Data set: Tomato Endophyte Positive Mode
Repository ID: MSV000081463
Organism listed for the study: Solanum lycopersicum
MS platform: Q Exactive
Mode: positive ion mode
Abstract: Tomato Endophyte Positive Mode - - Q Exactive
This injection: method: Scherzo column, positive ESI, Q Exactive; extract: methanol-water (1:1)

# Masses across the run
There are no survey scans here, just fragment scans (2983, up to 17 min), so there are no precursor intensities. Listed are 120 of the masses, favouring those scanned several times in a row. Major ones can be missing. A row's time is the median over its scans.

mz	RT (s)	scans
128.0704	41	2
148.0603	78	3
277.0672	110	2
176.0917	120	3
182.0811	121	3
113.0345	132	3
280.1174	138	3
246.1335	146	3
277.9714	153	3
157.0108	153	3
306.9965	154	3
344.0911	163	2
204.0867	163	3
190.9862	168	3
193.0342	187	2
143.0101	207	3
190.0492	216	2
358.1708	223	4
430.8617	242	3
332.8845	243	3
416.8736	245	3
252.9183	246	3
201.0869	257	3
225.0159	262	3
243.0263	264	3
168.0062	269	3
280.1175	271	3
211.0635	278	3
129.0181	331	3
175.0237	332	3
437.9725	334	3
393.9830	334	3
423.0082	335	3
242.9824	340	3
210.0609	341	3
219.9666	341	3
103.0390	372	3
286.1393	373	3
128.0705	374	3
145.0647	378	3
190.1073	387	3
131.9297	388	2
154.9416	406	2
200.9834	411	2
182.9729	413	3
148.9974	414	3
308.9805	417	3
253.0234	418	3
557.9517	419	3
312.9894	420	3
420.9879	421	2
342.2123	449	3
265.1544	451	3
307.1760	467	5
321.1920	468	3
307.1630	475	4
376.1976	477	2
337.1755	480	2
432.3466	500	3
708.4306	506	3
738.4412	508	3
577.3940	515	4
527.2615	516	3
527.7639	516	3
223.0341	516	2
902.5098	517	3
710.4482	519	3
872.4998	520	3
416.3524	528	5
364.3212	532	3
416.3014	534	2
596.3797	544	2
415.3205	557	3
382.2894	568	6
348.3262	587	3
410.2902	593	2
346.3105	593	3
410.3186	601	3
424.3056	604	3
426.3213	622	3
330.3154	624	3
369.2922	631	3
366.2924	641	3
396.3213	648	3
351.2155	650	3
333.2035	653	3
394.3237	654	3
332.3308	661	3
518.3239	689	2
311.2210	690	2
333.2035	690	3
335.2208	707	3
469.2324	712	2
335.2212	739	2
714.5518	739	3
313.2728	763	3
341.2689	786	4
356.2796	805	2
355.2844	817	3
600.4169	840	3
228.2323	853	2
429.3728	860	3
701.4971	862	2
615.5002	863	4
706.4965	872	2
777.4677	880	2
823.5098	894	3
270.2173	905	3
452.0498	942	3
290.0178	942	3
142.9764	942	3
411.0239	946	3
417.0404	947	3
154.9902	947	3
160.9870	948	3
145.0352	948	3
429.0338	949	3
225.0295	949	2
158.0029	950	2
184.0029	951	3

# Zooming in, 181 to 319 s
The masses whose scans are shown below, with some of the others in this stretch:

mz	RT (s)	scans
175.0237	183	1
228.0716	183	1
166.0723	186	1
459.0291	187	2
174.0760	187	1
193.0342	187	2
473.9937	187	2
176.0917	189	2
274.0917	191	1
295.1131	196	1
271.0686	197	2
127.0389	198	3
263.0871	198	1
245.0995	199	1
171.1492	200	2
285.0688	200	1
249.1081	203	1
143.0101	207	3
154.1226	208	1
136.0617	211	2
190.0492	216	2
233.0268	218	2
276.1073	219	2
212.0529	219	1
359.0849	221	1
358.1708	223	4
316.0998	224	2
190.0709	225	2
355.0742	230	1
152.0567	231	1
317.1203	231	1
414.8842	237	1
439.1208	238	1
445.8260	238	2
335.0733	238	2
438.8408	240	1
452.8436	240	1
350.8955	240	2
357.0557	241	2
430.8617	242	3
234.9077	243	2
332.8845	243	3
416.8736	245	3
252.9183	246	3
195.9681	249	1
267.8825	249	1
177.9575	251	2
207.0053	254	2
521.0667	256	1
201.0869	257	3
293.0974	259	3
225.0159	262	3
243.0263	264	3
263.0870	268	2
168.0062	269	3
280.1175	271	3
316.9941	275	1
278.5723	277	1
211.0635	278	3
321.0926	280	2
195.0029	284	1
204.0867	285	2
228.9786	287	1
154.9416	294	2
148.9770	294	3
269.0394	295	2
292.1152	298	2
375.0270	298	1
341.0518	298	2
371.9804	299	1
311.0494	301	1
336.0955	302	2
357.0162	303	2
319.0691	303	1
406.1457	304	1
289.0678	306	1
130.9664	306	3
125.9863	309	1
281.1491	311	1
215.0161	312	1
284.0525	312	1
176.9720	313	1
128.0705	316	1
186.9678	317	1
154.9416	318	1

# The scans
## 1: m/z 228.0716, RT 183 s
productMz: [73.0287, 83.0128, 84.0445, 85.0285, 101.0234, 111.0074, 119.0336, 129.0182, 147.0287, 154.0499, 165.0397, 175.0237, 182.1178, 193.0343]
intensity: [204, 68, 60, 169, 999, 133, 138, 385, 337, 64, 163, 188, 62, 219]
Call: Ion C6H14NO8+, likely [M+NH4]+ of C6H10O8; structure open. Confidence 1.00.
Peak assignments: 73.0287 C3H5O2+; 83.0128 C4H3O2+; 85.0285 C4H5O2+; 101.0234 C4H5O3+; 111.0074 C5H3O3+; 119.0336 C4H7O4+; 129.0182 C5H5O4+; 147.0287 C5H7O5+; 165.0397 C5H9O6+ (loss of CH5NO2); 175.0237 C6H7O6+ (loss of 2 H2O + NH3); 193.0343 C6H9O7+ (loss of H2O + NH3)
Possible structures for C6H10O8 [M+NH4]+ (probability): 5-formyloxy-2,3,4,5-tetrahydroxypentanoic acid, O=COC(O)C(O)C(O)C(O)C(=O)O: 39%; Mucic acid, O=C(O)C(O)C(O)C(O)C(O)C(=O)O: 8%; 3,4,5,5,6-pentahydroxyoxane-2-carboxylic acid, O=C(O)C1OC(O)C(O)(O)C(O)C1O: 6%; 3,3,4,5,6-pentahydroxyoxane-2-carboxylic acid, O=C(O)C1OC(O)C(O)C(O)C1(O)O: 3%; none of these: 44%

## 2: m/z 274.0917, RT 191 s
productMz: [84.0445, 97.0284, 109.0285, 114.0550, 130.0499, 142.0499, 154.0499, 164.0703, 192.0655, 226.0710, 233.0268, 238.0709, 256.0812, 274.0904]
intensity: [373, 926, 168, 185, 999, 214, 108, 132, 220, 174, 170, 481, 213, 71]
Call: Ion formula C11H16NO7+; adduct and structure open. Confidence 0.99. Class: Carboxylic acids and derivatives.
Peak assignments: 84.0445 C4H6NO+; 97.0284 C5H5O2+; 109.0285 C6H5O2+; 114.0550 C5H8NO2+; 130.0499 C5H8NO3+; 142.0499 C6H8NO3+; 154.0499 C7H8NO3+; 164.0703 C9H10NO2+; 192.0655 C10H10NO3+; 226.0710 C10H12NO5+ (loss of CH4O2); 238.0709 C11H12NO5+ (loss of 2 H2O); 256.0812 C11H14NO6+ (loss of H2O); 274.0904 C11H16NO7+ precursor
Possible structures for C11H17NO8 [M+H-H2O]+ (probability): N-Fructosyl pyroglutamate, O=C(O)C1CCC(=O)N1CC1(O)OC(CO)C(O)C1O: 12%; O=C(O)C1CCC(=O)N1CC1(O)OCC(O)C(O)C1O: 7%; O=C(CN1C(=O)CCC1C(=O)O)C(O)C(O)C(O)CO: 4%; none of these: 77%

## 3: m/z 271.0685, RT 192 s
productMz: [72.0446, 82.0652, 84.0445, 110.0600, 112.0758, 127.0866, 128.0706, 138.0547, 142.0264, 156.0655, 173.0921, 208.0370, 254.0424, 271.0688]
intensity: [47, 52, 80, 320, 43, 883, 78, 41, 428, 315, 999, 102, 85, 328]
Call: Ion formula C7H16N2O7P+; adduct and structure open. Confidence 1.00. Class: Carboxylic acids and derivatives.
Peak assignments: 72.0446 C3H6NO+; 82.0652 C5H8N+; 84.0445 C4H6NO+; 110.0600 C6H8NO+; 112.0758 C6H10NO+; 127.0866 C6H11N2O+; 128.0706 C6H10NO2+; 138.0547 C7H8NO2+; 142.0264 C2H9NO4P+; 173.0921 C7H13N2O3+ (loss of H3PO4); 208.0370 C6H11NO5P+ (loss of CH5NO2); 254.0424 C7H13NO7P+ (loss of NH3); 271.0688 C7H16N2O7P+ precursor

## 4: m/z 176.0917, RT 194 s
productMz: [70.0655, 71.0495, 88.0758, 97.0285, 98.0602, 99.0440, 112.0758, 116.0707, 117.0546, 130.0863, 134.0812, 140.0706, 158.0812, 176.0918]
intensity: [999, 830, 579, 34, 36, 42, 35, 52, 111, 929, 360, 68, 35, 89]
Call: Ion C7H14NO4+, likely [M+H]+ of C7H13NO4; structure open. Confidence 0.99.
Peak assignments: 70.0655 C4H8N+; 71.0495 C4H7O+; 88.0758 C4H10NO+ (loss of C3H4O3); 99.0440 C5H7O2+ (loss of C2H7NO2); 116.0707 C5H10NO2+ (loss of C2H4O2); 117.0546 C5H9O3+ (loss of C2H5NO); 130.0863 C6H12NO2+ (loss of CH2O2); 134.0812 C5H12NO3+ (loss of C2H2O); 140.0706 C7H10NO2+ (loss of 2 H2O); 176.0918 C7H14NO4+ precursor
Possible structures for C7H13NO4 [M+H]+ (probability): 5-acetamido-2-hydroxypentanoic acid, CC(=O)NCCCC(O)C(=O)O: 11%; 2-acetamido-5-hydroxypentanoic acid, CC(=O)NC(CCCO)C(=O)O (in silico): 7%; none of these: 82%

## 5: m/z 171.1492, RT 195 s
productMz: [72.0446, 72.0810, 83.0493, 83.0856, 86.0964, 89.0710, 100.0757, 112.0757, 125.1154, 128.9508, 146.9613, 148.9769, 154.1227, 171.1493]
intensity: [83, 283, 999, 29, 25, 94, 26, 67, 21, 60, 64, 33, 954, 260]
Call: Ion C9H19N2O+, likely [M+H]+ of C9H18N2O; structure open. Confidence 0.99.
Peak assignments: 72.0446 C3H6NO+ (loss of C6H13N); 72.0810 C4H10N+ (loss of C5H9NO); 83.0493 C5H7O+ (loss of C4H12N2); 89.0710 C3H9N2O+ (loss of C6H10); 112.0757 C6H10NO+ (loss of C3H9N); 154.1227 C9H16NO+ (loss of NH3); 171.1493 C9H19N2O+ precursor
Possible structures for C9H18N2O [M+H]+ (probability): N-(4-aminobutyl)-3-methylbut-2-enamide, CC(C)=CC(=O)NCCCCN: 36%; N-(4-aminobutyl)-2-methylbut-2-enamide, CC=C(C)C(=O)NCCCCN: 12%; none of these: 52%

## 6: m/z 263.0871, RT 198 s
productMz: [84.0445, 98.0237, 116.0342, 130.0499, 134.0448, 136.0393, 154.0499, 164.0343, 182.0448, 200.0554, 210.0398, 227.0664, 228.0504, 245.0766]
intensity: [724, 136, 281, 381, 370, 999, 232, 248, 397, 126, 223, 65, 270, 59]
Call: Ion C9H15N2O7+, likely [M+H]+ of C9H14N2O7; structure open. Confidence 0.99. Class: Carboxylic acids and derivatives.
Peak assignments: 84.0445 C4H6NO+; 98.0237 C4H4NO2+; 116.0342 C4H6NO3+; 130.0499 C5H8NO3+; 134.0448 C4H8NO4+; 136.0393 C7H6NO2+; 154.0499 C7H8NO3+; 164.0343 C8H6NO3+; 182.0448 C8H8NO4+; 200.0554 C8H10NO5+ (loss of CH5NO2); 210.0398 C9H8NO5+ (loss of 2 H2O + NH3); 227.0664 C9H11N2O5+ (loss of 2 H2O); 228.0504 C9H10NO6+ (loss of H2O + NH3); 245.0766 C9H13N2O6+ (loss of H2O)
Possible structures for C9H14N2O7 [M+H]+ (probability): NC(=O)CCC(NC(=O)C(O)CC(=O)O)C(=O)O (in silico): 16%; NC(CCC(=O)O)C(=O)NC(CC(=O)O)C(=O)O: 7%; none of these: 77%

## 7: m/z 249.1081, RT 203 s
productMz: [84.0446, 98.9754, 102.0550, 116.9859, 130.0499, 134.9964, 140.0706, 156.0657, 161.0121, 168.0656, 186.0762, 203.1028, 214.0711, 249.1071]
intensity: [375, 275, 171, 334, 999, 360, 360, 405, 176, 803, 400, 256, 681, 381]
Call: Ion C9H17N2O6+, likely [M+H]+ of C9H16N2O6; structure open. Confidence 0.99. Class: Carboxylic acids and derivatives.
Peak assignments: 84.0446 C4H6NO+; 102.0550 C4H8NO2+; 130.0499 C5H8NO3+; 140.0706 C7H10NO2+; 156.0657 C7H10NO3+ (loss of C2H7NO3); 168.0656 C8H10NO3+; 186.0762 C8H12NO4+ (loss of CH5NO2); 203.1028 C8H15N2O4+ (loss of CH2O2); 214.0711 C9H12NO5+ (loss of H2O + NH3); 249.1071 C9H17N2O6+ precursor
Possible structures for C9H16N2O6 [M+H]+ (probability): CC(O)C(NC(CCC(N)=O)C(=O)O)C(=O)O (in silico): 12%; gamma-glutamylthreonine, CC(O)C(NC(=O)CCC(N)C(=O)O)C(=O)O: 4%; NC(=O)CCC(NC(CCO)C(=O)O)C(=O)O (in silico): 4%; none of these: 80%

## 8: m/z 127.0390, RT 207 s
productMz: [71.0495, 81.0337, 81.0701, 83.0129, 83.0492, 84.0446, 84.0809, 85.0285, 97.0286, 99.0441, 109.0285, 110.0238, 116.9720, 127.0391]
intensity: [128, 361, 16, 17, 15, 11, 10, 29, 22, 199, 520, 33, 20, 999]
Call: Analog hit: a known compound | Cc1cc(O)c(C)o1 | [M+H]+ | delta +13.9793 | +O -H2. Likely C6H6O3, observed as [M+H]+. Most simply CH2 oxidized to a carbonyl, position undetermined. The link is tentative.
Peak assignments: 71.0495 C4H7O+ (loss of C2O2); 81.0337 C5H5O+ (loss of CH2O2); 83.0129 C4H3O2+ (loss of C2H4O); 85.0285 C4H5O2+ (loss of C2H2O); 99.0441 C5H7O2+ (loss of CO); 109.0285 C6H5O2+ (loss of H2O); 127.0391 C6H7O3+ precursor

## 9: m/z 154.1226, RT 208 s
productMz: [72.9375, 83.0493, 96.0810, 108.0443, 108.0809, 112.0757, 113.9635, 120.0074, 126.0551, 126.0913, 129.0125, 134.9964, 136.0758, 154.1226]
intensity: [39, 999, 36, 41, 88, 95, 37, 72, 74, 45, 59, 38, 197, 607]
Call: Ion formula C9H16NO+; adduct and structure open. Confidence 0.98.
Peak assignments: 83.0493 C5H7O+ (loss of C4H9N); 108.0809 C7H10N+ (loss of C2H6O); 112.0757 C6H10NO+ (loss of C3H6); 126.0913 C7H12NO+ (loss of C2H4); 154.1226 C9H16NO+ precursor

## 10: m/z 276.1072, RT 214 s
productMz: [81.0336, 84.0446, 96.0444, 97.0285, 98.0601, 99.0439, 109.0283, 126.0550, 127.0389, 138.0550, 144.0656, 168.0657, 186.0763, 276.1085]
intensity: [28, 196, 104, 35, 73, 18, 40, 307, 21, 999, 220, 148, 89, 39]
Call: Ion formula C11H18NO7+; adduct and structure open. Confidence 1.00. Class: Organooxygen compounds.
Peak assignments: 84.0446 C4H6NO+; 96.0444 C5H6NO+; 98.0601 C5H8NO+; 126.0550 C6H8NO2+; 138.0550 C7H8NO2+; 144.0656 C6H10NO3+; 168.0657 C8H10NO3+; 186.0763 C8H12NO4+ (loss of C3H6O3); 276.1085 C11H18NO7+ precursor

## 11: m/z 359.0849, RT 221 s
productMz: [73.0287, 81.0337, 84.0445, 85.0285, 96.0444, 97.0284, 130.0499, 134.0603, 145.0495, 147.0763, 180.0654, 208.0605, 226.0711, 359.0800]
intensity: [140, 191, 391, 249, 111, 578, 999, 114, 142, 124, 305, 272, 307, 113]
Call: Ion C10H20N2O10P+, likely [M+H]+ of C10H19N2O10P; structure open. Confidence 0.95. Class: Carboxylic acids and derivatives.
Peak assignments: 73.0287 C3H5O2+; 81.0337 C5H5O+; 84.0445 C4H6NO+; 85.0285 C4H5O2+; 96.0444 C5H6NO+; 97.0284 C5H5O2+; 130.0499 C5H8NO3+; 134.0603 C8H8NO+; 145.0495 C6H9O4+; 147.0763 C5H11N2O3+; 180.0654 C9H10NO3+
Possible structures for C10H19N2O10P [M+H]+ (probability): NC(=O)CCC(NCC(=O)C(O)C(O)COP(=O)(O)O)C(=O)O (in silico): 21%; NC(=O)CCC(NC1OC(COP(=O)(O)O)C(O)C1O)C(=O)O: 5%; none of these: 74%

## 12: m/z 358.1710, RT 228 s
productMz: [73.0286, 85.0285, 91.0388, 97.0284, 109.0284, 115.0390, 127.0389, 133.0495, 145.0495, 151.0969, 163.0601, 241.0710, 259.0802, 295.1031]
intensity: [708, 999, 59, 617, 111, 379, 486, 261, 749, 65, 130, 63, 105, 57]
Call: Ion C13H28NO10+, likely [M+NH4]+ of C13H24O10; structure open. Confidence 1.00. Class: Organooxygen compounds.
Peak assignments: 73.0286 C3H5O2+; 85.0285 C4H5O2+; 91.0388 C3H7O3+; 97.0284 C5H5O2+; 109.0284 C6H5O2+; 115.0390 C5H7O3+; 127.0389 C6H7O3+; 133.0495 C5H9O4+; 145.0495 C6H9O4+; 151.0969 C6H15O4+; 163.0601 C6H11O5+; 241.0710 C11H13O6+; 259.0802 C11H15O7+; 295.1031 C11H19O9+
Possible structures for C13H24O10 [M+NH4]+ (probability): Gaultherioside, CCOC1OC(COC2OCC(O)C(O)C2O)C(O)C(O)C1O: 56%; CCOC1OCC(O)C(O)C1OC1OC(CO)C(O)C(O)C1O: 4%; none of these: 40%

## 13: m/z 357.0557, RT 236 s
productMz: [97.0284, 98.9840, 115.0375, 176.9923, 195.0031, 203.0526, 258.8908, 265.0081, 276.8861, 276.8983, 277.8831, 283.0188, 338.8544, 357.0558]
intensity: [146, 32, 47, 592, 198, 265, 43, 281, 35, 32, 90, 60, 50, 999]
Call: Ion C9H19NaO11P+, likely [M+Na]+ of C9H19O11P; structure open. Confidence 0.98.
Peak assignments: 97.0284 C5H5O2+; 115.0375 C3H8NaO3+; 176.9923 C3H7NaO5P+; 195.0031 C3H9NaO6P+; 203.0526 C6H12NaO6+; 265.0081 C6H11NaO8P+ (loss of C3H8O3); 283.0188 C6H13NaO9P+ (loss of C3H6O2); 357.0558 C9H19NaO11P+ precursor
Possible structures for C9H19O11P [M+Na]+ (probability): Glycerylphosphoinositol, O=P(O)(OCC(O)CO)OC1C(O)C(O)C(O)C(O)C1O: 40%; O=P(O)(OC(CO)CO)OC1C(O)C(O)C(O)C(O)C1O (in silico): 5%; O=P(O)(OCC(O)CO)OC1OC(CO)C(O)C(O)C1O: 4%; none of these: 51%

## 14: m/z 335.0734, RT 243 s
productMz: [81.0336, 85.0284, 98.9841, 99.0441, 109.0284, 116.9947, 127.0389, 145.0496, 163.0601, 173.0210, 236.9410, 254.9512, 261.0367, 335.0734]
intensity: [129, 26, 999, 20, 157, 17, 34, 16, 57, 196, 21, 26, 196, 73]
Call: Appears at about the same time as scan 13, and together they fit one molecule, C9H19O11P, as [M+Na]+ there and [M+H]+ here. That would make the ion C9H20O11P+.
Peak assignments: 81.0336 C5H5O+; 98.9841 H4O4P+; 109.0284 C6H5O2+; 163.0601 C6H11O5+; 173.0210 C3H10O6P+; 261.0367 C6H14O9P+ (loss of C3H6O2); 335.0734 C9H20O11P+ precursor
Possible structures for C9H19O11P [M+H]+ (probability): Glycerylphosphoinositol, O=P(O)(OCC(O)CO)OC1C(O)C(O)C(O)C(O)C1O: 39%; O=P(O)(OCC(O)CO)OC1OC(CO)C(O)C(O)C1O: 4%; O=P(O)(OC(CO)CO)OC1C(O)C(O)C(O)C(O)C1O (in silico): 3%; none of these: 54%

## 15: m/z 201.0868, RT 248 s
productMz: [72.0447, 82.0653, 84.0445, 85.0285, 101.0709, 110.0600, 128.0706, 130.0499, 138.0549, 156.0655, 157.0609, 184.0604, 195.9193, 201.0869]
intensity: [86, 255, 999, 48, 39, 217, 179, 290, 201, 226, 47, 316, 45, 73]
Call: Ion formula C8H13N2O4+; adduct and structure open. Confidence 0.99. Class: Carboxylic acids and derivatives.
Peak assignments: 72.0447 C3H6NO+; 82.0653 C5H8N+; 84.0445 C4H6NO+; 85.0285 C4H5O2+; 110.0600 C6H8NO+ (loss of C2H5NO3); 128.0706 C6H10NO2+ (loss of C2H3NO2); 130.0499 C5H8NO3+ (loss of C3H5NO); 138.0549 C7H8NO2+ (loss of CH5NO2); 156.0655 C7H10NO3+ (loss of CH3NO); 157.0609 C6H9N2O3+ (loss of C2H4O); 184.0604 C8H10NO4+ (loss of NH3); 201.0869 C8H13N2O4+ precursor

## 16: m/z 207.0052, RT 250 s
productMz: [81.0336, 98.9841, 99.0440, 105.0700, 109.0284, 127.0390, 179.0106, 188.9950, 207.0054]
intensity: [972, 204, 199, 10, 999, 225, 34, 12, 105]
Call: Ion formula C6H8O6P+; adduct and structure open. Confidence 1.00.
Peak assignments: 81.0336 C5H5O+; 98.9841 H4O4P+; 99.0440 C5H7O2+; 109.0284 C6H5O2+ (loss of H3PO4); 127.0390 C6H7O3+ (loss of HPO3); 207.0054 C6H8O6P+ precursor

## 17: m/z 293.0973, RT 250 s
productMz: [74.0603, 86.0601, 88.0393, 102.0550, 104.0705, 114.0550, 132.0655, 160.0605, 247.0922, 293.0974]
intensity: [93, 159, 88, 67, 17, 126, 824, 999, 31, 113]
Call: Putatively EDTA (C10H16N2O8, [M+H]+): N(CCN(CC(=O)O)CC(=O)O)(CC(=O)O)CC(=O)O. Class: Carboxylic acids and derivatives.
Peak assignments: 74.0603 C3H8NO+; 86.0601 C4H8NO+; 88.0393 C3H6NO2+; 102.0550 C4H8NO2+; 104.0705 C4H10NO2+; 114.0550 C5H8NO2+; 132.0655 C5H10NO3+; 160.0605 C6H10NO4+ (*CCN(CC(=O)O)CC(=O)O); 247.0922 C9H15N2O6+ (loss of CH2O2); 293.0974 C10H17N2O8+ precursor

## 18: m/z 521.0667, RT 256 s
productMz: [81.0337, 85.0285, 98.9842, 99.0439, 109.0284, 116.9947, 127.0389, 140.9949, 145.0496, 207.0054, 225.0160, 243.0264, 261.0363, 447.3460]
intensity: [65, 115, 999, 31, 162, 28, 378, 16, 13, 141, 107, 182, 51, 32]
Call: Ion formula C12H27O18P2+; adduct and structure open. Confidence 0.99.
Peak assignments: 81.0337 C5H5O+; 85.0285 C4H5O2+; 98.9842 H4O4P+; 109.0284 C6H5O2+; 127.0389 C6H7O3+; 207.0054 C6H8O6P+; 225.0160 C6H10O7P+; 243.0264 C6H12O8P+; 261.0363 C6H14O9P+

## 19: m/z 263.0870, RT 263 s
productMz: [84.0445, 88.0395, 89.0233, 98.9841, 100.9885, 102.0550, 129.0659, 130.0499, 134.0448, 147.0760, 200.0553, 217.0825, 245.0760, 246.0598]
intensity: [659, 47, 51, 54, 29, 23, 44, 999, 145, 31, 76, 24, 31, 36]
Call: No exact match. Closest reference: .gamma.-Glutamyl-L-glutamic Acid, NC(CCC(=O)NC(CCC(=O)O)C(=O)O)C(=O)O ([M+H]+ 277.1030), shifted by -14.0157 (-CH2). Ion C9H15N2O7+, neutral C9H14N2O7. Reads as one CH2 fewer (demethylated form or lower homolog). The formula is firmer than the structure.
Peak assignments: 84.0445 C4H6NO+; 88.0395 C3H6NO2+; 102.0550 C4H8NO2+; 130.0499 C5H8NO3+; 134.0448 C4H8NO4+; 147.0760 C5H11N2O3+; 200.0553 C8H10NO5+ (loss of CH5NO2); 245.0760 C9H13N2O6+ (loss of H2O); 246.0598 C9H12NO7+ (loss of NH3)

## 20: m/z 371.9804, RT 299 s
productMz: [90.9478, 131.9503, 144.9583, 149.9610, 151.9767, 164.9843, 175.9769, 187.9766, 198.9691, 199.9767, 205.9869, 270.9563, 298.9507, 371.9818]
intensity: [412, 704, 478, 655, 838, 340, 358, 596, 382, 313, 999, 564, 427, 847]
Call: Likely inorganic or metal-containing ion. Confidence 0.80.

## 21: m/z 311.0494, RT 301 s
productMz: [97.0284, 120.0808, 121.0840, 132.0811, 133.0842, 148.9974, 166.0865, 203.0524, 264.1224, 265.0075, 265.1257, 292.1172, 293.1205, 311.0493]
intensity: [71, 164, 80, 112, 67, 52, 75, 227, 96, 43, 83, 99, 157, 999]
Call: Mass differences fit C2H6O to 265.0075, C6H10O5 to 148.9974. Small ions: 97.0284 C5H5O2+. No confident formula. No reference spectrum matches.

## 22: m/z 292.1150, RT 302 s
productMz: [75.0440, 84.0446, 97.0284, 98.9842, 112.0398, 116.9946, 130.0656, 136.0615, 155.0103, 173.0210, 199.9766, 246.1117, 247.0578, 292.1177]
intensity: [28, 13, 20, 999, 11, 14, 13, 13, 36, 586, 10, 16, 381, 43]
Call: Mass differences fit C2H7N to 247.0578. Candidate ion formulas, none certain: C8H23NO8P+ 0.42; C13H19NNaO5+ 0.13. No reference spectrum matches.

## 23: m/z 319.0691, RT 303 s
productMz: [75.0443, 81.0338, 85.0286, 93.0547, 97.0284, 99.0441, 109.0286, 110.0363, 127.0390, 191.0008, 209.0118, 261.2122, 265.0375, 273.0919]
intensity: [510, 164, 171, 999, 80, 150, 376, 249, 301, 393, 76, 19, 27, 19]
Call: Tentatively O=S(=O)(O)CC1OC(OCC(O)CO)C(O)C(O)C1O or a related isomer (C9H18O10S, [M+H]+). Confidence 0.53. Class: Glycerolipids.
Peak assignments: 75.0443 C3H7O2+; 81.0338 C5H5O+; 85.0286 C4H5O2+; 93.0547 C3H9O3+; 97.0284 C5H5O2+; 99.0441 C5H7O2+; 109.0286 C6H5O2+; 110.0363 C6H6O2+•; 127.0390 C6H7O3+; 191.0008 C6H7O5S+; 209.0118 C6H9O6S+

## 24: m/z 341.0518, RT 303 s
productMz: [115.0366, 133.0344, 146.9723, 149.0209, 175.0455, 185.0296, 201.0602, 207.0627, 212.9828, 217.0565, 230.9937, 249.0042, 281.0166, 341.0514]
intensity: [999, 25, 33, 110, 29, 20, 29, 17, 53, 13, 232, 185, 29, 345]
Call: Appears at about the same time as scan 23, and the two masses fit one molecule, C9H18O10S, as [M+H]+ there and [M+Na]+ here. [M+Na]+ of C9H18O10S; probably O=S(=O)(O)CC1OC(OCC(O)CO)C(O)C(O)C1O or a near isomer. Confidence 0.71. Class: Glycerolipids.
Peak assignments: 115.0366 C3H8NaO3+; 249.0042 C6H10NaO7S+ (loss of C3H8O3); 341.0514 C9H18NaO10S+ precursor

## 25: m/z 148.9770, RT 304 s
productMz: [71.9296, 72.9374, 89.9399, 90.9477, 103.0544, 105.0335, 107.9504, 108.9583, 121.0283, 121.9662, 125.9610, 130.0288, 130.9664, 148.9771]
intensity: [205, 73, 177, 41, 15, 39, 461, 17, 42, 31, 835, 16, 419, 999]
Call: Reads as iron adduct ion (FeC2H7NO3+). Confidence 0.97.

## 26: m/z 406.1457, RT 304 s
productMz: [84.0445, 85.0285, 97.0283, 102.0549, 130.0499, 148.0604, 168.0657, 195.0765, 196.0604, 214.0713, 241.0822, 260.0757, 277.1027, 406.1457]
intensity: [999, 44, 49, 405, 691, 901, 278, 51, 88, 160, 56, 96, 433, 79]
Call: [M+H]+ of C15H23N3O10; best candidate, uncertain: H-gamma-Glu-gamma-Glu-Glu-OH, NC(CCC(=O)NC(CCC(=O)NC(CCC(=O)O)C(=O)O)C(=O)O)C(=O)O. Confidence 0.55. Class: Carboxylic acids and derivatives.
Peak assignments: 84.0445 C4H6NO+; 85.0285 C4H5O2+; 97.0283 C5H5O2+; 102.0549 C4H8NO2+; 130.0499 C5H8NO3+; 148.0604 C5H10NO4+; 168.0657 C8H10NO3+; 195.0765 C9H11N2O3+; 196.0604 C9H10NO4+; 214.0713 C9H12NO5+; 241.0822 C10H13N2O5+; 260.0757 C10H14NO7+; 277.1027 C10H17N2O7+; 406.1457 C15H24N3O10+ precursor
Possible structures for C15H23N3O10 [M+H]+ (probability): H-gamma-Glu-gamma-Glu-Glu-OH, NC(CCC(=O)NC(CCC(=O)NC(CCC(=O)O)C(=O)O)C(=O)O)C(=O)O: 55%; H-Glu-Glu-Glu-OH, NC(CCC(=O)O)C(=O)NC(CCC(=O)O)C(=O)NC(CCC(=O)O)C(=O)O: 6%; NC(CCC(=O)NC(CCC(=O)O)C(=O)NC(CCC(=O)O)C(=O)O)C(=O)O: 5%; NC(CCC(=O)O)C(=O)NC(CCC(=O)NC(CCC(=O)O)C(=O)O)C(=O)O: 3%; none of these: 31%

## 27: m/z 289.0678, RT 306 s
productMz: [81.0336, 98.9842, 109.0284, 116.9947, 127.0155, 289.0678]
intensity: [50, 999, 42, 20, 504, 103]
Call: Ion C8H18O9P+, likely [M+H]+ of C8H17O9P; structure open. Confidence 0.84.
Peak assignments: 81.0336 C5H5O+; 98.9842 H4O4P+; 109.0284 C6H5O2+; 127.0155 C2H8O4P+; 289.0678 C8H18O9P+ precursor
Possible structures for C8H17O9P [M+H]+ (probability): dimethyl (2,3,4,5-tetrahydroxy-6-oxohexyl) phosphate, COP(=O)(OC)OCC(O)C(O)C(O)C(O)C=O: 27%; none of these: 73%

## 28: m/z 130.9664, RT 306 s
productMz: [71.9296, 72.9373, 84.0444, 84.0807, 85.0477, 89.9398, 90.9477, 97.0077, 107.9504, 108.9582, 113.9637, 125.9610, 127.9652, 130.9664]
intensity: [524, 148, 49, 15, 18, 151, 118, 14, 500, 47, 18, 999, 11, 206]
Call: Likely inorganic or metal-containing ion. Confidence 0.80.

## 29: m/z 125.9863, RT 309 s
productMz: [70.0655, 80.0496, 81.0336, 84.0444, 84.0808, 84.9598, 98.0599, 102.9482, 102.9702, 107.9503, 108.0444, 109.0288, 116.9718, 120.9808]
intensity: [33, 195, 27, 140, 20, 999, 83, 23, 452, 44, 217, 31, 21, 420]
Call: Reads as calcium adduct ion (CaC3H4NO2+). Confidence 0.65.

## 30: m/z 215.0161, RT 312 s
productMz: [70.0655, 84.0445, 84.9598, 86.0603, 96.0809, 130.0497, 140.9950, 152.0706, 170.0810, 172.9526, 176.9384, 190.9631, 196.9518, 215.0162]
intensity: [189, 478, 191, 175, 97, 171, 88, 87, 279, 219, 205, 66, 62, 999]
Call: No confident formula. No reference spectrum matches.

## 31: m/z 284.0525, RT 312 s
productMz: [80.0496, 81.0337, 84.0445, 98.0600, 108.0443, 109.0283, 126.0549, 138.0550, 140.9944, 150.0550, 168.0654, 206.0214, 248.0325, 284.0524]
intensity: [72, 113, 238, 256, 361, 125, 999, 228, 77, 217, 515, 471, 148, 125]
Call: Likely N-Acetyl-D-Glucosamine 6-Phosphate, CC(=O)NC1C(O)OC(COP(=O)(O)O)C(O)C1O (C8H16NO9P, [M+H-H2O]+). Confidence 0.77.
Peak assignments: 80.0496 C5H6N+; 81.0337 C5H5O+; 84.0445 C4H6NO+; 98.0600 C5H8NO+; 108.0443 C6H6NO+; 109.0283 C6H5O2+; 126.0549 C6H8NO2+; 138.0550 C7H8NO2+; 140.9944 C2H6O5P+; 150.0550 C8H8NO2+; 206.0214 C6H9NO5P+ (loss of C2H6O3); 248.0325 C8H11NO6P+ (loss of 2 H2O); 284.0524 C8H15NO8P+ precursor
Possible structures for C8H16NO9P [M+H-H2O]+ (probability): N-Acetyl-D-Glucosamine 6-Phosphate, CC(=O)NC1C(O)OC(COP(=O)(O)O)C(O)C1O: 77%; none of these: 23%

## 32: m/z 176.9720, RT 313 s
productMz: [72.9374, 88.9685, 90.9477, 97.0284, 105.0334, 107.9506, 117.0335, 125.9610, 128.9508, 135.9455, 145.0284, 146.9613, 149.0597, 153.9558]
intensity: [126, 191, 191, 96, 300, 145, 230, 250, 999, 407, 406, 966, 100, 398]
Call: Reads as iron adduct ion (FeC4H6N2ONa+). Confidence 0.93.

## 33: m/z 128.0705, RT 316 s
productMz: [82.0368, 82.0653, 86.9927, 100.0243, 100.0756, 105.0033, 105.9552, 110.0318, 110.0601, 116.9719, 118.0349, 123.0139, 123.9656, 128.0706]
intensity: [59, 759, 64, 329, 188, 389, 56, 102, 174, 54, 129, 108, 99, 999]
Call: Ion formula C6H10NO2+; adduct and structure open.

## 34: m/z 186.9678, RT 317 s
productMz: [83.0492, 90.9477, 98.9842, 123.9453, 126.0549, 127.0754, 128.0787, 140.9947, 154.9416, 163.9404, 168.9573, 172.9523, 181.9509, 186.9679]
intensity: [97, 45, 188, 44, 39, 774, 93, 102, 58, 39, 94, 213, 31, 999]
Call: Likely inorganic or metal-containing ion. A better scan would help confirm this. Confidence 0.78.

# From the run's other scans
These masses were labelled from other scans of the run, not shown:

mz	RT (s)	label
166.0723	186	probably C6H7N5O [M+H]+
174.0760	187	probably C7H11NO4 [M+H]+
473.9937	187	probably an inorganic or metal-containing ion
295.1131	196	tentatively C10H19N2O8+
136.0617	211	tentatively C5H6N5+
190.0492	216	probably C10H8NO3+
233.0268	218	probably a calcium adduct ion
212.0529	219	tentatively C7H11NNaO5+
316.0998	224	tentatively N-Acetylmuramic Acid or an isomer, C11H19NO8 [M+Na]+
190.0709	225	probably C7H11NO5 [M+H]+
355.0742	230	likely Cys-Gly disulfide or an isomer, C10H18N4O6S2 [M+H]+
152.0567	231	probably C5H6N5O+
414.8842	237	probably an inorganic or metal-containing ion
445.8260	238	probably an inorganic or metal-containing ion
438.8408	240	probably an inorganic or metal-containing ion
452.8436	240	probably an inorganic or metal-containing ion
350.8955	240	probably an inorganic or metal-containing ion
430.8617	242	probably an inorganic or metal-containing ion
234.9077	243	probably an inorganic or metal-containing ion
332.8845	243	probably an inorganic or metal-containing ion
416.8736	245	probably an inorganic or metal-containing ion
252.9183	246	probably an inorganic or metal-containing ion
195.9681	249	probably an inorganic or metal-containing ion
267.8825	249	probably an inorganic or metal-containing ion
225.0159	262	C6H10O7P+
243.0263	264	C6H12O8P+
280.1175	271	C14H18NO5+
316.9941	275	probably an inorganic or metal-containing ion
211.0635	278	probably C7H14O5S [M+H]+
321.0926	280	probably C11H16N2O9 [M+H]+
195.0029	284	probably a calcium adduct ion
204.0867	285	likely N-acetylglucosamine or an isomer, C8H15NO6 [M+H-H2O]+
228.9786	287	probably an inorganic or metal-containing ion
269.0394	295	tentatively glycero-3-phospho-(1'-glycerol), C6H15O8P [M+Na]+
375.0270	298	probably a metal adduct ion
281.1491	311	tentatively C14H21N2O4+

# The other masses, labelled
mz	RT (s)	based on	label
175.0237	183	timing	probably [M+H-2H2O]+ of the molecule that gives 228.0716 (C6H10O8)
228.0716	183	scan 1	probably C6H10O8 [M+NH4]+
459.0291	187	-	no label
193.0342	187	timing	probably [M+H-H2O]+ of the molecule that gives 228.0716 (C6H10O8)
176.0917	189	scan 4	probably C7H13NO4 [M+H]+
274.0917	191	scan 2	C11H16NO7+
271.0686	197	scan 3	C7H16N2O7P+
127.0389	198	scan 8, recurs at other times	probably C6H6O3 [M+H]+ (perhaps background, or a peak's tail)
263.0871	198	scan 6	probably C9H14N2O7 [M+H]+
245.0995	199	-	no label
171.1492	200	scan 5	probably C9H18N2O [M+H]+
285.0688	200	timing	probably [M+Na]+ of the molecule that gives 263.0871 (C9H14N2O7)
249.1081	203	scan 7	probably C9H16N2O6 [M+H]+
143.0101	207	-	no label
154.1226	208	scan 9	C9H16NO+
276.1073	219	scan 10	C11H18NO7+
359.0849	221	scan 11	probably C10H19N2O10P [M+H]+
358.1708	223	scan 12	probably C13H24O10 [M+NH4]+
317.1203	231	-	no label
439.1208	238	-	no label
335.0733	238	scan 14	probably C9H19O11P [M+H]+
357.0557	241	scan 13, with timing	probably [M+Na]+ of the molecule that gives 335.0733 (C9H19O11P)
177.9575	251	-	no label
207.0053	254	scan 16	C6H8O6P+
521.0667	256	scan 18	C12H27O18P2+
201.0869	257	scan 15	C8H13N2O4+
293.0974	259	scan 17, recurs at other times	putatively EDTA, C10H16N2O8 [M+H]+, usually a lab contaminant (perhaps background, or a peak's tail)
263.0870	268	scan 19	probably C9H14N2O7 [M+H]+
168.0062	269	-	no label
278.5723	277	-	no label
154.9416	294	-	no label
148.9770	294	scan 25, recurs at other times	probably an iron adduct ion (perhaps background, or a peak's tail)
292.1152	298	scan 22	no label
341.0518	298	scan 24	likely O=S(=O)(O)CC1OC(OCC(O)CO)C(O)C(O)C1O or an isomer, C9H18O10S [M+Na]+
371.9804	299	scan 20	probably an inorganic or metal-containing ion
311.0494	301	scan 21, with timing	probably [M+Na]+ of the molecule that gives 289.0678 (C8H17O9P)
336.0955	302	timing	probably [M+NH4]+ of the molecule that gives 341.0518 (likely O=S(=O)(O)CC1OC(OCC(O)CO)C(O)C(O)C1O or an isomer)
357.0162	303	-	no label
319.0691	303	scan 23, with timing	probably [M+H]+ of the molecule that gives 341.0518 (likely O=S(=O)(O)CC1OC(OCC(O)CO)C(O)C(O)C1O or an isomer)
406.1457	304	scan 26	tentatively H-gamma-Glu-gamma-Glu-Glu-OH, C15H23N3O10 [M+H]+
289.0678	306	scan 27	probably C8H17O9P [M+H]+
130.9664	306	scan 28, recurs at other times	probably an inorganic or metal-containing ion (perhaps background, or a peak's tail)
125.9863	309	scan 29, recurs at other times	probably a calcium adduct ion (perhaps background, or a peak's tail)
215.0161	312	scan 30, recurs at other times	no label (perhaps background, or a peak's tail)
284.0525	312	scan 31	likely N-Acetyl-D-Glucosamine 6-Phosphate, C8H16NO9P [M+H-H2O]+
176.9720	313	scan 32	probably an iron adduct ion
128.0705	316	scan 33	probably C6H10NO2+
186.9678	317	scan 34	probably an inorganic or metal-containing ion
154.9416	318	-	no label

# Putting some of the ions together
- At 183 s, 3 masses probably come from one molecule, C6H10O8: 228.0716 [M+NH4]+, 193.0342 [M+H-H2O]+ and 175.0237 [M+H-2H2O]+.
- At 198 s, 2 masses probably come from one molecule, C9H14N2O7: 263.0871 [M+H]+ and 285.0688 [M+Na]+.
- At 238 s, 2 masses probably come from one molecule, C9H19O11P: 335.0733 [M+H]+ and 357.0557 [M+Na]+.
- At 298 s, 3 masses probably come from one molecule, likely O=S(=O)(O)CC1OC(OCC(O)CO)C(O)C(O)C1O or an isomer (C9H18O10S): 341.0518 [M+Na]+, 319.0691 [M+H]+ and 336.0955 [M+NH4]+.
- At 306 s, 2 masses probably come from one molecule, C8H17O9P: 289.0678 [M+H]+ and 311.0494 [M+Na]+.